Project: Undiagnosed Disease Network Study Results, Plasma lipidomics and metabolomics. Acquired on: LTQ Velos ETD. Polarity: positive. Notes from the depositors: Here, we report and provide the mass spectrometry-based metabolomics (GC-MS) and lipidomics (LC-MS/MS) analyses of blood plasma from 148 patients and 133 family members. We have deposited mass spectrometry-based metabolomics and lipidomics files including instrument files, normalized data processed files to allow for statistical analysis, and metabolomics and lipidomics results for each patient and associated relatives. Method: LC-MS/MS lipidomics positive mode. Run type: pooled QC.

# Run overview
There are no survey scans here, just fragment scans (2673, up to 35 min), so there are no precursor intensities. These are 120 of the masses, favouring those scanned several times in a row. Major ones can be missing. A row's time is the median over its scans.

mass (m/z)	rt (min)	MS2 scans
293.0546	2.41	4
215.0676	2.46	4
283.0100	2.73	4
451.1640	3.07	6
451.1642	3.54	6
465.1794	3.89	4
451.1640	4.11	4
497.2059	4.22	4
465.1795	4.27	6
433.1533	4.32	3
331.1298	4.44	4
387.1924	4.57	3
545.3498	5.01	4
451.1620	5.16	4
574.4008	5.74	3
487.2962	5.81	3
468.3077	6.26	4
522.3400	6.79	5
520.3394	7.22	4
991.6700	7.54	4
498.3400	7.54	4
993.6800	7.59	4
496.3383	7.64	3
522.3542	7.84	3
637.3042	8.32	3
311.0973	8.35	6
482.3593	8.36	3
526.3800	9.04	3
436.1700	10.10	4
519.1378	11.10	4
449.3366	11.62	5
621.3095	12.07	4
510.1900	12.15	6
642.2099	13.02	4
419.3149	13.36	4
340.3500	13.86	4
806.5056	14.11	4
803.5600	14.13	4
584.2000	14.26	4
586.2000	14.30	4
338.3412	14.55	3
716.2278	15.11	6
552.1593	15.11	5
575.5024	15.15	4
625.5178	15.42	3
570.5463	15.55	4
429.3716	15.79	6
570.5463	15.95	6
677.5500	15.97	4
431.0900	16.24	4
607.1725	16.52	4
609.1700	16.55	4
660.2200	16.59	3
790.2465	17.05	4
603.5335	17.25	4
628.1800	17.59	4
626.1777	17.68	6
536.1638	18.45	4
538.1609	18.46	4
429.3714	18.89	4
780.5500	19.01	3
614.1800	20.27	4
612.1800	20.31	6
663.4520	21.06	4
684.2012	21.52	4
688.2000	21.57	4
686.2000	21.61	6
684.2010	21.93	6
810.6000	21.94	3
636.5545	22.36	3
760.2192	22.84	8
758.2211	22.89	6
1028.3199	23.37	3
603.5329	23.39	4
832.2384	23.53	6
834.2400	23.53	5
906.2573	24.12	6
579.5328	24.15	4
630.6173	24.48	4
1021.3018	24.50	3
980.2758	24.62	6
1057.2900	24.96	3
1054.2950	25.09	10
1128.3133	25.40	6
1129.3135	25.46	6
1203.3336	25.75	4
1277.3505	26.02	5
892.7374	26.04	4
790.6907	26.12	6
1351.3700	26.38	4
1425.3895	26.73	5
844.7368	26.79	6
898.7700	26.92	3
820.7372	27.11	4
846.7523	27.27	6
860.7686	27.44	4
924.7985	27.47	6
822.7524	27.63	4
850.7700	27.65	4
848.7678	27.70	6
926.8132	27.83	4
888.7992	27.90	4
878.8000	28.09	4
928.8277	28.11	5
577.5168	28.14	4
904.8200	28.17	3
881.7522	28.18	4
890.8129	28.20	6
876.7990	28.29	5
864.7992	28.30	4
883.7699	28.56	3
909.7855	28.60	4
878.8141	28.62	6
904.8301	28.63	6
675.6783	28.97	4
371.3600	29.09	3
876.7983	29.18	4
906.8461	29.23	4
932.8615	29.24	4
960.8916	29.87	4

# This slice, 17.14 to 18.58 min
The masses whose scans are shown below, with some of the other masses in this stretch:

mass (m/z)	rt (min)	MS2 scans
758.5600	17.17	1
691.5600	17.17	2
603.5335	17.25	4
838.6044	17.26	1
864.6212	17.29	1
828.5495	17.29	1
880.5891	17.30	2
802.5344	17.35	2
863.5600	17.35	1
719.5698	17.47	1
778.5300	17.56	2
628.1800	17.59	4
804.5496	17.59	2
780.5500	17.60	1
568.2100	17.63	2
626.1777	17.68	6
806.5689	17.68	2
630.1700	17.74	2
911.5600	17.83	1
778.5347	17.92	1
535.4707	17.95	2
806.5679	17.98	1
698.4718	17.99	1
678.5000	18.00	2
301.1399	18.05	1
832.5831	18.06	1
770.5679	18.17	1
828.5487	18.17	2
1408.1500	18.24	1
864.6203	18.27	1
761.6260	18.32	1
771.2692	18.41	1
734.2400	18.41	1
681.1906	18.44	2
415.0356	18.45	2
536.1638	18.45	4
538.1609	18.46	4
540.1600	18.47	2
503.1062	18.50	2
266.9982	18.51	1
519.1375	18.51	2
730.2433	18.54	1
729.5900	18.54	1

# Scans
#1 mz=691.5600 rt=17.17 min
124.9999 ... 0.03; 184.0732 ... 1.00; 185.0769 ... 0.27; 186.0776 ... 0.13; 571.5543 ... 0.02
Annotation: Reads as inorganic or metal-containing ion. A better scan would help confirm this. Confidence 0.75.

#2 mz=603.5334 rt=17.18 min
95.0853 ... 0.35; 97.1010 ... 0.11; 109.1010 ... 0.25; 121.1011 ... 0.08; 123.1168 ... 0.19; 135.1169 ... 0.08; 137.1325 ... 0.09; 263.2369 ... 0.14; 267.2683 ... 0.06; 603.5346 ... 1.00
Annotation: Ion C39H71O4+, likely [M+H-H2O]+ of C39H72O5; structure open. Confidence 0.92.

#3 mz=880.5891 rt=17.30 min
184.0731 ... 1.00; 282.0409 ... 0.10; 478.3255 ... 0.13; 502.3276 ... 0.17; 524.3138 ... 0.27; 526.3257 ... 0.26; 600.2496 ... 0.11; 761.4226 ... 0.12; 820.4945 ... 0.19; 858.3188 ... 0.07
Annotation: Ion formula probably C45H87NO13P+. A better scan would help confirm this. Confidence 0.69.

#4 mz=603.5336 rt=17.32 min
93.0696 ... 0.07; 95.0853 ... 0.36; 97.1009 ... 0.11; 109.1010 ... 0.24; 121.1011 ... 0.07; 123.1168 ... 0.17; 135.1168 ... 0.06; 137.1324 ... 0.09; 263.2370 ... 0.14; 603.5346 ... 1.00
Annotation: Ion C39H71O4+, likely [M+H-H2O]+ of C39H72O5; structure open. Confidence 0.92. Likely class: Glycerolipids.

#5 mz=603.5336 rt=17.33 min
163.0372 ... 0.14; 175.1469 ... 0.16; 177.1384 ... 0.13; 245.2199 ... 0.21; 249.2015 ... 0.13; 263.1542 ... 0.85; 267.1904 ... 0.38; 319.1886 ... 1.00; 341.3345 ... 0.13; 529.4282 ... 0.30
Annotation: Ion formula probably C39H71O4+. Much of the strong signal is not assigned to this ion.

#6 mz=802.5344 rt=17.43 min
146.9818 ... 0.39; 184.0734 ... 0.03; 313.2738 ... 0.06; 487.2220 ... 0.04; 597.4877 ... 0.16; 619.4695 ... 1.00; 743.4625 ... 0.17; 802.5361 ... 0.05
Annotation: Ion C44H78NNaO8P+, likely [M+Na]+ of C44H78NO8P; structure open. Confidence 0.99. Likely class: Glycerophospholipids.

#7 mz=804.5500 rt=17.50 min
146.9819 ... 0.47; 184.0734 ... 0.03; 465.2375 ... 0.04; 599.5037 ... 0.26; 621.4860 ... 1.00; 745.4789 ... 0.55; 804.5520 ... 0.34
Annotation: Ion C44H80NNaO8P+, likely [M+Na]+ of C44H80NO8P; structure open. Confidence 0.94. Likely class: Glycerophospholipids.

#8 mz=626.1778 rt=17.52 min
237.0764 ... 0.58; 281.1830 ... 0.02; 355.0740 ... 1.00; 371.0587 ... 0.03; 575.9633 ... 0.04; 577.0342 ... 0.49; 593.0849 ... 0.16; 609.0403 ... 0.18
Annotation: Reads as siloxane background ion. A better scan would help confirm this. Confidence 0.93.

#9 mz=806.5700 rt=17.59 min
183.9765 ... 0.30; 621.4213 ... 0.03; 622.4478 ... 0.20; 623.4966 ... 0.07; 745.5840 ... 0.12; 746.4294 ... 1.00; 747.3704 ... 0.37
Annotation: Ion formula probably C46H81NO8P+. A better scan would help confirm this. Much of the strong signal is not assigned to this ion.

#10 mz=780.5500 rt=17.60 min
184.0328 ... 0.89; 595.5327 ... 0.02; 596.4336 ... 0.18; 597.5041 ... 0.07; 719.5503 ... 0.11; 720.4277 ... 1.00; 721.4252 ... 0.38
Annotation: Ion formula probably C44H79NO8P+. A better scan would help confirm this. Much of the strong signal is not assigned to this ion.

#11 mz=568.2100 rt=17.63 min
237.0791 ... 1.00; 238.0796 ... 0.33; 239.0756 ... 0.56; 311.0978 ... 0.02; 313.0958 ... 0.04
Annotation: Formula candidates: C29H34N3O7S+ 0.15. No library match.

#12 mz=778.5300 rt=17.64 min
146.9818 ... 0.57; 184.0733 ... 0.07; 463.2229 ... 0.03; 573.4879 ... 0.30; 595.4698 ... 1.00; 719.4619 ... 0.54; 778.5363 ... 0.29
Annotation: Ion formula probably C42H78NNaO8P+. Confidence 0.51. Likely class: Glycerophospholipids.

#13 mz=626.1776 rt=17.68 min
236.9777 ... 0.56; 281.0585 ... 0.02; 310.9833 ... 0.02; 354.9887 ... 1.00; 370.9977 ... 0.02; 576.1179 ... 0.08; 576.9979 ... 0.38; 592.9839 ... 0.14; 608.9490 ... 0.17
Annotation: Reads as siloxane background ion. A better scan would help confirm this. Confidence 0.93.

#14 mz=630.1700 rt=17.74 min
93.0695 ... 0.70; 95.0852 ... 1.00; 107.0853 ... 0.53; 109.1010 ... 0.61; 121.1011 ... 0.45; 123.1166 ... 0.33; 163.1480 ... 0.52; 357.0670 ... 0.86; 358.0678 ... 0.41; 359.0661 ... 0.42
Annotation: Low-mass fragments fit 163.1480 C12H19+, 109.1010 C8H13+, 107.0853 C8H11+, 95.0852 C7H11+, 93.0695 C7H9+. No formula scored well. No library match.

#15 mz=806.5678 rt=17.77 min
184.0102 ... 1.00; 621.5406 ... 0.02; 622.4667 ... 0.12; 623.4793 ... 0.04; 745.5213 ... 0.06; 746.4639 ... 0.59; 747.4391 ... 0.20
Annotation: Ion formula probably C46H81NO8P+. A better scan would help confirm this.

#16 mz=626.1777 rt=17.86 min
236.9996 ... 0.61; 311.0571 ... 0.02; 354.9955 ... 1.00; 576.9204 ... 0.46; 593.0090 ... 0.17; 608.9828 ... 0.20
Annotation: Reads as siloxane background ion. A better scan would help confirm this. Confidence 0.93.

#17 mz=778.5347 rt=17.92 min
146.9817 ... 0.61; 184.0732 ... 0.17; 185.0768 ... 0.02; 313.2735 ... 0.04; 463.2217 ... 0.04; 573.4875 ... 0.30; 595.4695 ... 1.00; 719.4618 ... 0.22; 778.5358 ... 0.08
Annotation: Losses from the precursor: C3H9N to 719.4618. Ion formula probably C42H78NNaO8P+. Confidence 0.51. Likely class: Glycerophospholipids.

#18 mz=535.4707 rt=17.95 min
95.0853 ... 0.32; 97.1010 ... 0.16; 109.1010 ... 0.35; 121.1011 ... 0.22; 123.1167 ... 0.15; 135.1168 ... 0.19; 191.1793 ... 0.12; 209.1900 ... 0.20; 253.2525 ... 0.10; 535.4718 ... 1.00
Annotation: The ion is C34H63O4+. Confidence 0.95. Likely class: Glycerolipids.

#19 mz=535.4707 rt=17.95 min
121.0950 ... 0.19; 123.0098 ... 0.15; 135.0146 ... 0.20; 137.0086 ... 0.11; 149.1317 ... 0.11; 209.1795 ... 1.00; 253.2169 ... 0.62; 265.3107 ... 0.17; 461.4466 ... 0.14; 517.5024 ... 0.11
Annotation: The ion is C34H63O4+. A better scan would help confirm this. Much of the strong signal is not assigned to this ion.

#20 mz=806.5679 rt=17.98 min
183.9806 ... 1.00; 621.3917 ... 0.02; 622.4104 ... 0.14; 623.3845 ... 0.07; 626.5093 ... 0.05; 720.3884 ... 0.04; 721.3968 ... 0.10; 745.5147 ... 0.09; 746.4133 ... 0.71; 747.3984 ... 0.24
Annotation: Ion formula probably C46H81NO8P+. Much of the strong signal is not assigned to this ion.

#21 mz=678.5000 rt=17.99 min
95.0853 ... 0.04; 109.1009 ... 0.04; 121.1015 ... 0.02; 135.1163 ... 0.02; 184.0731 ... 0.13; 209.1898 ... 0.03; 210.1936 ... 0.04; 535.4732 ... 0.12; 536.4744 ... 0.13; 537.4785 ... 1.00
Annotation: Reads as inorganic or metal-containing ion. A better scan would help confirm this. Confidence 0.78.

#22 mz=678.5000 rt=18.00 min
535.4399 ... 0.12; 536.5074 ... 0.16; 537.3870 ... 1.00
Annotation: Reads as inorganic or metal-containing ion. A better scan would help confirm this. Confidence 0.75.

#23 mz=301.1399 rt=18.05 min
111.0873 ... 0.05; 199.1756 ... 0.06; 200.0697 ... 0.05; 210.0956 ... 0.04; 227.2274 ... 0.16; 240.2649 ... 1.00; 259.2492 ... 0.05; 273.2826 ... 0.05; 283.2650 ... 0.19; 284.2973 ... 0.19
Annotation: The ion is C16H22NaO4+. This ion alone may not settle the call. Much of the strong signal is not assigned to this ion.

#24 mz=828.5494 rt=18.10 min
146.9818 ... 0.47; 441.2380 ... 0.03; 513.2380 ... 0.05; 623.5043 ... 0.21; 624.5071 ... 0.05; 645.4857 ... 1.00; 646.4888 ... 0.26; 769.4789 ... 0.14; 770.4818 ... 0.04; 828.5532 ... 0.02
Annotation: Ion C46H80NNaO8P+, likely [M+Na]+ of C46H80NO8P; structure open. Confidence 0.96. Likely class: Glycerophospholipids.

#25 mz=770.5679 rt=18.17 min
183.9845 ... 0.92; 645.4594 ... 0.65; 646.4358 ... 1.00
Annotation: Ion formula probably C43H81NO8P+. A better scan would help confirm this. Much of the strong signal is not assigned to this ion.

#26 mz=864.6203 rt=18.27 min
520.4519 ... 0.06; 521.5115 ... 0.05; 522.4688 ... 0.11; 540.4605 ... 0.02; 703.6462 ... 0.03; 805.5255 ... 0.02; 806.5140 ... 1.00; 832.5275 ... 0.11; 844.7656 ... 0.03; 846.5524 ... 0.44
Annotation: Ion formula probably C46H88NO13+. What was isolated is the M+2 isotope of that ion.

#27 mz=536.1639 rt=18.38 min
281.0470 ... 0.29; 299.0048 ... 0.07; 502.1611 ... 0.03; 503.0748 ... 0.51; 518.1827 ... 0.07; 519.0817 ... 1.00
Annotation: Reads as siloxane background ion. A better scan would help confirm this. Confidence 0.93.

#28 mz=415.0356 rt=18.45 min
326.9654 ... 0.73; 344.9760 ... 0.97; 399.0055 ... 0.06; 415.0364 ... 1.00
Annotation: Reads as inorganic or metal-containing ion. Confidence 0.80.

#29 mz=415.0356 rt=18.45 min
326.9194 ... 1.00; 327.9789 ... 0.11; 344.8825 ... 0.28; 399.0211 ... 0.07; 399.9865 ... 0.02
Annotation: Reads as inorganic or metal-containing ion. Confidence 0.80.

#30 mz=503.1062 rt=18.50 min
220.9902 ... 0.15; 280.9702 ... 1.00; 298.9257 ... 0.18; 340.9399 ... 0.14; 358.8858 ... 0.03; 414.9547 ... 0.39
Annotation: Reads as inorganic or metal-containing ion. Confidence 0.80.

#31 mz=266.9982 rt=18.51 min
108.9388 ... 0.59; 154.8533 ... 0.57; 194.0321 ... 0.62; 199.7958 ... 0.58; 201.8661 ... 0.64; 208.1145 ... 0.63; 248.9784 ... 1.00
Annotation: Reads as inorganic or metal-containing ion. Confidence 0.65.

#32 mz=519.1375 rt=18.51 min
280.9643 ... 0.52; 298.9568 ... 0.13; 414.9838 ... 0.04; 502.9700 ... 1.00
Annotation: Reads as siloxane background ion. A better scan would help confirm this. Confidence 0.93.

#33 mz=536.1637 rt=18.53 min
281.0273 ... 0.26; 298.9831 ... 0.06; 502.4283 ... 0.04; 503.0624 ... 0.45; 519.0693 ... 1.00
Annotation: Reads as siloxane background ion. A better scan would help confirm this. Confidence 0.93.

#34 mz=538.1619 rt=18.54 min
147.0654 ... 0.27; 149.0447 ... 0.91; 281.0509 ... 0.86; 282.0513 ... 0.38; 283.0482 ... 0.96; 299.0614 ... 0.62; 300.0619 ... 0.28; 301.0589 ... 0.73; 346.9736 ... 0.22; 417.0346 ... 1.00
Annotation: Low-mass fragments fit 149.0447 C5H9O5+, 147.0654 C6H11O4+. No formula scored well. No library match.

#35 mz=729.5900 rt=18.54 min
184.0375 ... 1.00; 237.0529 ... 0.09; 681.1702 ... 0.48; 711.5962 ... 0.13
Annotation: Ion C41H82N2O6P+, likely [M+H]+ of C41H81N2O6P; structure open. Confidence 0.75.

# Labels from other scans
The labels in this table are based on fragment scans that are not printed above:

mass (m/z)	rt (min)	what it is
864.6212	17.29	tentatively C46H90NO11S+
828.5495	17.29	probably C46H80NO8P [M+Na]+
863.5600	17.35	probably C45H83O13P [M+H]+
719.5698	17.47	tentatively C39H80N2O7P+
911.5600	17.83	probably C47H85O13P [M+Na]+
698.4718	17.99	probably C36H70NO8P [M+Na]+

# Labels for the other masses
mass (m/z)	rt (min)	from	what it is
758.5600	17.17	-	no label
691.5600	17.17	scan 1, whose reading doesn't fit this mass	no label
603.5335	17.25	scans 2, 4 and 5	probably C39H72O5 [M+H-H2O]+
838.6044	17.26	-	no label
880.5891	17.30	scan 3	tentatively C45H87NO13P+
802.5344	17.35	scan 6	probably C44H78NO8P [M+Na]+
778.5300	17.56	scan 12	tentatively C42H78NNaO8P+
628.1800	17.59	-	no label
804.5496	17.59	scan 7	probably C44H80NO8P [M+Na]+
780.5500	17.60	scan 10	tentatively C44H79NO8P+ (the spectrum may be mixed)
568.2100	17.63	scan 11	no label
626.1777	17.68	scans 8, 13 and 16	probably a siloxane background ion
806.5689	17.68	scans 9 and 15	tentatively C46H81NO8P+ (the spectrum may be mixed)
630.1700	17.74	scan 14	no label
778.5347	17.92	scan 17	tentatively C42H78NNaO8P+
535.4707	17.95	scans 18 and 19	C34H63O4+
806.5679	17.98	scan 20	tentatively C46H81NO8P+ (the spectrum may be mixed)
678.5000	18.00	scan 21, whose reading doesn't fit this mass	no label
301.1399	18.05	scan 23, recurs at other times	probably C16H22NaO4+ (the spectrum may be mixed) (perhaps background, or a peak's tail)
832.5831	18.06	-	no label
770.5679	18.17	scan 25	tentatively C43H81NO8P+ (the spectrum may be mixed)
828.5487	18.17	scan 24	probably C46H80NO8P [M+Na]+
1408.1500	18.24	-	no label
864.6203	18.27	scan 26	perhaps an isotope peak of C46H88NO13+
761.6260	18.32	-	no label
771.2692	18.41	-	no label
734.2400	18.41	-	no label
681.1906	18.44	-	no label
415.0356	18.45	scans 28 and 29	probably an inorganic or metal-containing ion
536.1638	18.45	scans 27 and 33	probably a siloxane background ion
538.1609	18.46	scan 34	no label
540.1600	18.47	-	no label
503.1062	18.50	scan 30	probably an inorganic or metal-containing ion
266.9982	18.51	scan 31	probably an inorganic or metal-containing ion
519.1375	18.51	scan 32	probably a siloxane background ion
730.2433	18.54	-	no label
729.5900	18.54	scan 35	probably C41H81N2O6P [M+H]+